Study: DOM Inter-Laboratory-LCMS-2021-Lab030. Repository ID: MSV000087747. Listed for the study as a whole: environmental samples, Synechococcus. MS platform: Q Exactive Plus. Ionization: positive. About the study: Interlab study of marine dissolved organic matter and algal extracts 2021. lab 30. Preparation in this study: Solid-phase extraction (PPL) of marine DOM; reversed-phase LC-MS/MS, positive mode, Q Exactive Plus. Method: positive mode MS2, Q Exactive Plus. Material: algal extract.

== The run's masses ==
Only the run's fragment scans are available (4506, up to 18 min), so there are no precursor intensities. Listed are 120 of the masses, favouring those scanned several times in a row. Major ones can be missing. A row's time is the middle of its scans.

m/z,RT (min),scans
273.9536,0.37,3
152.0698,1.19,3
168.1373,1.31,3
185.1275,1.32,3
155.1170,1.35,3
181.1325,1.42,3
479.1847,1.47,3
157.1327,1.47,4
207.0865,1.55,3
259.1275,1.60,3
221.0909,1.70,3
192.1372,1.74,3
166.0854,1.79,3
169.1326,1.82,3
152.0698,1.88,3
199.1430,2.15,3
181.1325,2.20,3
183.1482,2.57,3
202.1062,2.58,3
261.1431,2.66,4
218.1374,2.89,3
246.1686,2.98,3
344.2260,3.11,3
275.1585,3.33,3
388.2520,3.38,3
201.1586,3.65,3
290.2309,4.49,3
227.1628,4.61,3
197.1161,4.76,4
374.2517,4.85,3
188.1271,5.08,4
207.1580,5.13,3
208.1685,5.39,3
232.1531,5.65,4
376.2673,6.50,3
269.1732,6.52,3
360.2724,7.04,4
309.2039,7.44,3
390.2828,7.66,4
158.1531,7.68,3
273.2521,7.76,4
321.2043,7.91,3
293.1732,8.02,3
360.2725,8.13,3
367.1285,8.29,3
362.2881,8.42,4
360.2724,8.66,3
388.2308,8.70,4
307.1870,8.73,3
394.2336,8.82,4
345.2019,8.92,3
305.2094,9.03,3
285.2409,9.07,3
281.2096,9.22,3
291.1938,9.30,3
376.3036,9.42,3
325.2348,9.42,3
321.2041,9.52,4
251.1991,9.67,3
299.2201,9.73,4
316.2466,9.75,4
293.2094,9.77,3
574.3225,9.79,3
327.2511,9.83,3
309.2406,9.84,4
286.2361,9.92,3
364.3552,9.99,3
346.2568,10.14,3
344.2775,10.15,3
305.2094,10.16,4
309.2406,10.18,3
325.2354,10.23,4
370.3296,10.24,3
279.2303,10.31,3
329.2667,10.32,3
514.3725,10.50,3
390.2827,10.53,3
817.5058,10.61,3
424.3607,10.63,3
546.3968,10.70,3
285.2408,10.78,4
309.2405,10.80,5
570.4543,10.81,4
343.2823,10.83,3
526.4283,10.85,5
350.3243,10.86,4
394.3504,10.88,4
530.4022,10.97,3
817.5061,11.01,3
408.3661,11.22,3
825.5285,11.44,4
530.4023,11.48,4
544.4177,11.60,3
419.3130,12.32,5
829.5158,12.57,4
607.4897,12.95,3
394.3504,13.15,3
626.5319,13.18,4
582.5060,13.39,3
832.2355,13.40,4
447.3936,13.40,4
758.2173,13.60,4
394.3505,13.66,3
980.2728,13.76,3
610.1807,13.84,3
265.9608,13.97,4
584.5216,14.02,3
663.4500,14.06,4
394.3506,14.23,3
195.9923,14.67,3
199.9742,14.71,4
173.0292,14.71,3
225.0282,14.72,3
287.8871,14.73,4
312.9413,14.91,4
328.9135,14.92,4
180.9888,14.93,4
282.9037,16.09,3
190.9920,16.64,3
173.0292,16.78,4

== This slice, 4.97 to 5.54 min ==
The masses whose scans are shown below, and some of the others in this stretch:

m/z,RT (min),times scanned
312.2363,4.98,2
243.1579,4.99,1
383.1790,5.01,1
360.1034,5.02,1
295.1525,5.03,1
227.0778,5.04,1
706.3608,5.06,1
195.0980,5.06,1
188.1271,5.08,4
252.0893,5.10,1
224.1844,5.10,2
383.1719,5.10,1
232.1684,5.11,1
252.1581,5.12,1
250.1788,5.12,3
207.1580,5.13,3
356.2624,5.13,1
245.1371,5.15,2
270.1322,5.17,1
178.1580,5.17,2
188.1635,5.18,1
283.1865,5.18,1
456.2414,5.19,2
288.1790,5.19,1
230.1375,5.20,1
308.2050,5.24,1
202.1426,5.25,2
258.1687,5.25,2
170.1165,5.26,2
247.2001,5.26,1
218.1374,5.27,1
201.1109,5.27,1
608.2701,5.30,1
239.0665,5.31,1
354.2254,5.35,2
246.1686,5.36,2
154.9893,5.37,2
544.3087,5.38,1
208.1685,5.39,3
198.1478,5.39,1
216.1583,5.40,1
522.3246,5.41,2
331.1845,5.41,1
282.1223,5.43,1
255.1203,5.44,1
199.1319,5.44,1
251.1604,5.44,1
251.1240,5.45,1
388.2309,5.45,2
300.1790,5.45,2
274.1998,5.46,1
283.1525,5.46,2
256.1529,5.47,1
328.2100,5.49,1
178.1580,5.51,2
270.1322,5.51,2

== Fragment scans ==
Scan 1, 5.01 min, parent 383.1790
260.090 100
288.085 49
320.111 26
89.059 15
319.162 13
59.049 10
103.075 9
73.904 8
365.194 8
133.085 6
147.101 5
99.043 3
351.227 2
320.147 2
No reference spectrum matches. Tentative formulas, best first: C18H27N2O7+ 0.31. Small ions: 147.101 C7H15O3+, 133.085 C6H13O3+, 103.075 C5H11O2+, 89.059 C4H9O2+, 59.049 C3H7O+.

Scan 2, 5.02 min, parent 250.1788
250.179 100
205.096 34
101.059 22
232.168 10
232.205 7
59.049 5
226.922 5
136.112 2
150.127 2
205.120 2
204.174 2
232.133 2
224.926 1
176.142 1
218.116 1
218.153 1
Ion C15H24NO2+, likely [M+H]+ of C15H23NO2; structure open.

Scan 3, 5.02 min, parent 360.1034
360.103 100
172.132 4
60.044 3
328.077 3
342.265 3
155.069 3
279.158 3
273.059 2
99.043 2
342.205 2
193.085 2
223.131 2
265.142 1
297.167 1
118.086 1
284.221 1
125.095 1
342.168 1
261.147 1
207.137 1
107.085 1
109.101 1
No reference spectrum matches. Tentative formulas, best first: C16H19NNaO7+ 0.12. Precursor loses CH4O to 328.077. Small ions: 172.132 C9H18NO2+, 155.069 C8H11O3+, 118.086 C5H12NO2+, 99.043 C5H7O2+, 60.044 C2H6NO+.

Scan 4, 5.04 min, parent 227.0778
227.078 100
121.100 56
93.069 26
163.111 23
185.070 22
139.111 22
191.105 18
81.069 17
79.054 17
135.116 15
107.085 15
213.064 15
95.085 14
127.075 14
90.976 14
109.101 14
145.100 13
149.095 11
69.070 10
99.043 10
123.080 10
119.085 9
Tentative composition C11H12N2NaO2+. This spectrum alone may not be enough to confirm it.

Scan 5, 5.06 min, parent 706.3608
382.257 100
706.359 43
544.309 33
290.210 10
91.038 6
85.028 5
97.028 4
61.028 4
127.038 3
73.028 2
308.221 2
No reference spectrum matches. Tentative formulas, best first: C33H56NO15+ 0.83. Under C33H56NO15+: fragment formulas: 544.309 C27H46NO10+, 382.257 C21H36NO5+. Precursor loses C6H10O5 to 544.309, C12H20O10 to 382.257.

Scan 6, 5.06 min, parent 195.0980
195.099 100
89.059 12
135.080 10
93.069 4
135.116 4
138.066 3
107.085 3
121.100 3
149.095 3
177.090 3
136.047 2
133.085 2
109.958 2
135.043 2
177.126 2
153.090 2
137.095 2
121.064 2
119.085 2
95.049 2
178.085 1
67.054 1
Tentative composition C9H16NaO3+. Confidence 0.65.

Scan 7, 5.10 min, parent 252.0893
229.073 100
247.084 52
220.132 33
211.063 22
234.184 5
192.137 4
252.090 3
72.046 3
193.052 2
Likely metal adduct ion. Confidence 0.65.

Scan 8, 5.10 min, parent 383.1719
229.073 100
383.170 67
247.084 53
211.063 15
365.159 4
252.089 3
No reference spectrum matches. No confident formula.

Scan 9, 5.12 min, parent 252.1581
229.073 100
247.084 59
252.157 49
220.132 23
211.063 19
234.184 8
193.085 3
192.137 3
Tentative composition C14H22NO3+. This ion alone may not settle the call. Some main peaks are unassigned, so the spectrum may be mixed.

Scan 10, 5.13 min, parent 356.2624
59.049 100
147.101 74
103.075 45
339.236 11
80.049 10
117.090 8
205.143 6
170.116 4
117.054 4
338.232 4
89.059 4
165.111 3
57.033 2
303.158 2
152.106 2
Assigned ions: 147.101 C7H15O3+, 59.049 C3H7O+. Ion C16H38NO7+, likely [M+NH4]+ of C16H34O7; structure open. Confidence 0.98. Likely class: Organooxygen compounds.

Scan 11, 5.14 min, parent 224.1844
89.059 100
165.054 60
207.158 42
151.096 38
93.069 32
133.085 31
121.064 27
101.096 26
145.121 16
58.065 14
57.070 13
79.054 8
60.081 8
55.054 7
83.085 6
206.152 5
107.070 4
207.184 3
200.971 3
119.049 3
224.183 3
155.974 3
Fragment formulas: 207.158 C10H23O4+, 151.096 C6H15O4+, 89.059 C4H9O2+. C10H22O4, seen as [M+NH4]+; assigned to Triethylene glycol monobutyl ether, CCCCOCCOCCOCCO. Confidence 0.95. Likely class: Organooxygen compounds.
Possible structures for C10H22O4 [M+NH4]+ (probability): 95% Triethylene glycol monobutyl ether, CCCCOCCOCCOCCO; 5% other

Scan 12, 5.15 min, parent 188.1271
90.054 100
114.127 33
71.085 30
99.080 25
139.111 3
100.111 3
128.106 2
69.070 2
Ion C9H18NO3+, likely [M+H]+ of C9H17NO3; structure open. Confidence 0.98. Likely class: Carboxylic acids and derivatives.

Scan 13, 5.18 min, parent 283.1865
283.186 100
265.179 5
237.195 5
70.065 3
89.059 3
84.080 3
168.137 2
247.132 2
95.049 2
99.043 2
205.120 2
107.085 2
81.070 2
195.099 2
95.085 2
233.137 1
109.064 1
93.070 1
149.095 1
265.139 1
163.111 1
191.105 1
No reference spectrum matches. No confident formula. Small ions: 89.059 C4H9O2+, 81.070 C6H9+, 70.065 C4H8N+.

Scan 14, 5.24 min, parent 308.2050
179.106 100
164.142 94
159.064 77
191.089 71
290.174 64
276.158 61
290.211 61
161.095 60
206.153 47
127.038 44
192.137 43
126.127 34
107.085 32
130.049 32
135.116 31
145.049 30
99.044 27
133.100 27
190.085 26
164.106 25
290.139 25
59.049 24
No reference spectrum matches. Tentative formulas, best first: C14H30NO6+ 0.41. Small ions: 164.142 C11H18N+, 135.116 C10H15+, 126.127 C8H16N+, 107.085 C8H11+, 99.044 C5H7O2+.

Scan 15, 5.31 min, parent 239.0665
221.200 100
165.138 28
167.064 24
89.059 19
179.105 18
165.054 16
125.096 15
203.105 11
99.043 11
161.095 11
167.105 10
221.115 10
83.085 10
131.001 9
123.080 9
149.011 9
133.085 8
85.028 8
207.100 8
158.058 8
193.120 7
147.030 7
Tentative composition C10H16KO4+. This ion alone may not settle the call.

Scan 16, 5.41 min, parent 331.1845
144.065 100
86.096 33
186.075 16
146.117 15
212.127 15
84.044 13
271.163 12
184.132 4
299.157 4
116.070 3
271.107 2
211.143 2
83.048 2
Ion C15H27N2O6+, likely [M+H]+ of C15H26N2O6; structure open. Confidence 0.79. Likely class: Carboxylic acids and derivatives.
Possible structures for C15H26N2O6 [M+H]+ (probability): 11% COC(=O)C(CCC(=O)NC(CC(C)C)C(=O)OC)NC(C)=O (in silico); 89% other

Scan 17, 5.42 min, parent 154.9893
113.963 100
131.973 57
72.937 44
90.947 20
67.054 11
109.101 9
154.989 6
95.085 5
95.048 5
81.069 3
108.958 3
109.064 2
Likely inorganic or metal-containing ion. Confidence 0.80.

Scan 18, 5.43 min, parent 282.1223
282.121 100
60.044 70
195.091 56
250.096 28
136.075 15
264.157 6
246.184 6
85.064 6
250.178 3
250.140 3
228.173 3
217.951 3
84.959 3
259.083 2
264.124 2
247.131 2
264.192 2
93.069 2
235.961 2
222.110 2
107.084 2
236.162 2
Peaks explained: 250.096 C15H12N3O+, 195.091 C13H11N2+, 60.044 C2H6NO+. Ion C16H16N3O2+, likely [M+H]+ of C16H15N3O2; structure open. Confidence 0.72.

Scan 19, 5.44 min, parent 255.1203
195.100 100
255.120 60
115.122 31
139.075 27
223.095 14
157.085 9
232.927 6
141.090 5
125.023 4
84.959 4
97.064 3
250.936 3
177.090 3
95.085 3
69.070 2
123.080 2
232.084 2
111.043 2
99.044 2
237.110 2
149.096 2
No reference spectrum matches. No confident formula. Precursor loses CH4O to 223.095, C2H4O2 to 195.100. Small ions: 157.085 C8H13O3+, 139.075 C8H11O2+, 115.122 C6H15N2+.

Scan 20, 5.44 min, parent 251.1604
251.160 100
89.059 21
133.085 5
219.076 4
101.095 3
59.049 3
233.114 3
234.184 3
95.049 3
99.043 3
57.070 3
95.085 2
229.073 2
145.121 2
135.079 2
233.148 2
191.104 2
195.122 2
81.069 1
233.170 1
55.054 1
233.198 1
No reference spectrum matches. No confident formula. Small ions: 133.085 C6H13O3+, 101.095 C6H13O+, 99.043 C5H7O2+, 89.059 C4H9O2+, 59.049 C3H7O+.

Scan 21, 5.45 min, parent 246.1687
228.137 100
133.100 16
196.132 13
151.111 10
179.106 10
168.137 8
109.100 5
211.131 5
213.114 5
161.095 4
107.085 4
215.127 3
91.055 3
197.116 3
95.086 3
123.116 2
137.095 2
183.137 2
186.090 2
Tentative composition C12H24NO4+.

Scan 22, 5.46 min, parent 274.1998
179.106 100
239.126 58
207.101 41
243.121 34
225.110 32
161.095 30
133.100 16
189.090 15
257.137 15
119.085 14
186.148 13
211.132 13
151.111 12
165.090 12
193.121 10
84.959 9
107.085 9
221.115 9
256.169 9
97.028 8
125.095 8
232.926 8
Fragment formulas: 179.106 C11H15O2+, 161.095 C11H13O+. Ion C14H28NO4+, likely [M+NH4]+ of C14H24O4; structure open.

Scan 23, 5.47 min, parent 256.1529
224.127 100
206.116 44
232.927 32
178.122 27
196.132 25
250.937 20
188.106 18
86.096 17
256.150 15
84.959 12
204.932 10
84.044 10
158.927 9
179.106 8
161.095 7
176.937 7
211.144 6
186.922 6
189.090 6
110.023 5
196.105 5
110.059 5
Ion C13H22NO4+, likely [M+H]+ of C13H21NO4; structure open. Confidence 0.85.

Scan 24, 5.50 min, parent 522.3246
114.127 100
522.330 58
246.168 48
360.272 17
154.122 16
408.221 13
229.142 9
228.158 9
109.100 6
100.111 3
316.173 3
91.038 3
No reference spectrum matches. Tentative formulas, best first: C25H48NO10+ 0.82. Under C25H48NO10+: assigned product ions: 360.272 C19H38NO5+, 246.168 C12H24NO4+. Precursor loses C6H10O5 to 360.272.

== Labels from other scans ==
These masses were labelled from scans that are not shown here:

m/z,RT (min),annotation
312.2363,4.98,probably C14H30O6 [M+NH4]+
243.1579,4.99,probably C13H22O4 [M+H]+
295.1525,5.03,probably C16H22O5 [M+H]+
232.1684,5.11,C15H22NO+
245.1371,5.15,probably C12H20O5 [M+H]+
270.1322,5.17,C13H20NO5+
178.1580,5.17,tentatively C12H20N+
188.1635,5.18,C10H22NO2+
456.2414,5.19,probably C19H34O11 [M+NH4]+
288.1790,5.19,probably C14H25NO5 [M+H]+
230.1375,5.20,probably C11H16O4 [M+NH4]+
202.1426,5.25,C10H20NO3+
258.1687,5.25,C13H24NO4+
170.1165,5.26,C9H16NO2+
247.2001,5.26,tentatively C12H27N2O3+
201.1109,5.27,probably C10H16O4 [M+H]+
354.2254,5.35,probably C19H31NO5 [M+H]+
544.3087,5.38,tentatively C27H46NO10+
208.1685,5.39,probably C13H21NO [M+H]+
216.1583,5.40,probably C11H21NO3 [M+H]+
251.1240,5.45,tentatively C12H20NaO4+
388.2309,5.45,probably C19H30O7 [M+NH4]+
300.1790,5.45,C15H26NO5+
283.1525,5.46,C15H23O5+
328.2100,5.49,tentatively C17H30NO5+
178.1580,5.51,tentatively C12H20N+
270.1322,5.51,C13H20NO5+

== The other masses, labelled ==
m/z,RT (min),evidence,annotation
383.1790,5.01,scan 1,unlabelled
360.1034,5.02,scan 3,unlabelled
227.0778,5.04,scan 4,tentatively C11H12N2NaO2+
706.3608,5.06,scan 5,unlabelled
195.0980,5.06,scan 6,tentatively C9H16NaO3+
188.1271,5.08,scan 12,probably C9H17NO3 [M+H]+
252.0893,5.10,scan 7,probably a metal adduct ion
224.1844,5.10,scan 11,"Triethylene glycol monobutyl ether, C10H22O4 [M+NH4]+, usually a lab contaminant"
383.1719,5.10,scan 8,unlabelled
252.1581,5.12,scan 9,tentatively C14H22NO3+ (the spectrum may be mixed)
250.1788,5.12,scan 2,probably C15H23NO2 [M+H]+
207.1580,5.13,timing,"probably [M+H]+ of the molecule that gives 224.1844 (Triethylene glycol monobutyl ether), usually a lab contaminant"
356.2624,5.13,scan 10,probably C16H34O7 [M+NH4]+
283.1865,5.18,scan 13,unlabelled
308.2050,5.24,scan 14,unlabelled
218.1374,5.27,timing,probably [M+NH4]+ of the molecule that gives 201.1109 (C10H16O4)
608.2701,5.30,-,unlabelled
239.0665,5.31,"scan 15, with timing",probably [M+K]+ of the molecule that gives 201.1109 (C10H16O4)
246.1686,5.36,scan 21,tentatively C12H24NO4+
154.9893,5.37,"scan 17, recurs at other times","probably an inorganic or metal-containing ion (perhaps background, or a peak's tail)"
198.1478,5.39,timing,probably [M+H-H2O]+ of the molecule that gives 216.1583 (C11H21NO3)
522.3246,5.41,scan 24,unlabelled
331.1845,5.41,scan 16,probably C15H26N2O6 [M+H]+
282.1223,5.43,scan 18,probably C16H15N3O2 [M+H]+
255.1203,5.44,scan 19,unlabelled
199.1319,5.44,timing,probably [M+H-NH3]+ of the molecule that gives 216.1583 (C11H21NO3)
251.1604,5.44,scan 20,unlabelled
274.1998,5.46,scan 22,probably C14H24O4 [M+NH4]+
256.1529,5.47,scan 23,probably C13H21NO4 [M+H]+

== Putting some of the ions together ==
- At 5.10 min, 2 masses probably come from one molecule, Triethylene glycol monobutyl ether (C10H22O4), usually a lab contaminant: 224.1844 [M+NH4]+ and 207.1580 [M+H]+.
- At 5.27 min, 3 masses probably come from one molecule, C10H16O4: 201.1109 [M+H]+, 218.1374 [M+NH4]+ and 239.0665 [M+K]+.
- At 5.40 min, 3 masses probably come from one molecule, C11H21NO3: 216.1583 [M+H]+, 198.1478 [M+H-H2O]+ and 199.1319 [M+H-NH3]+.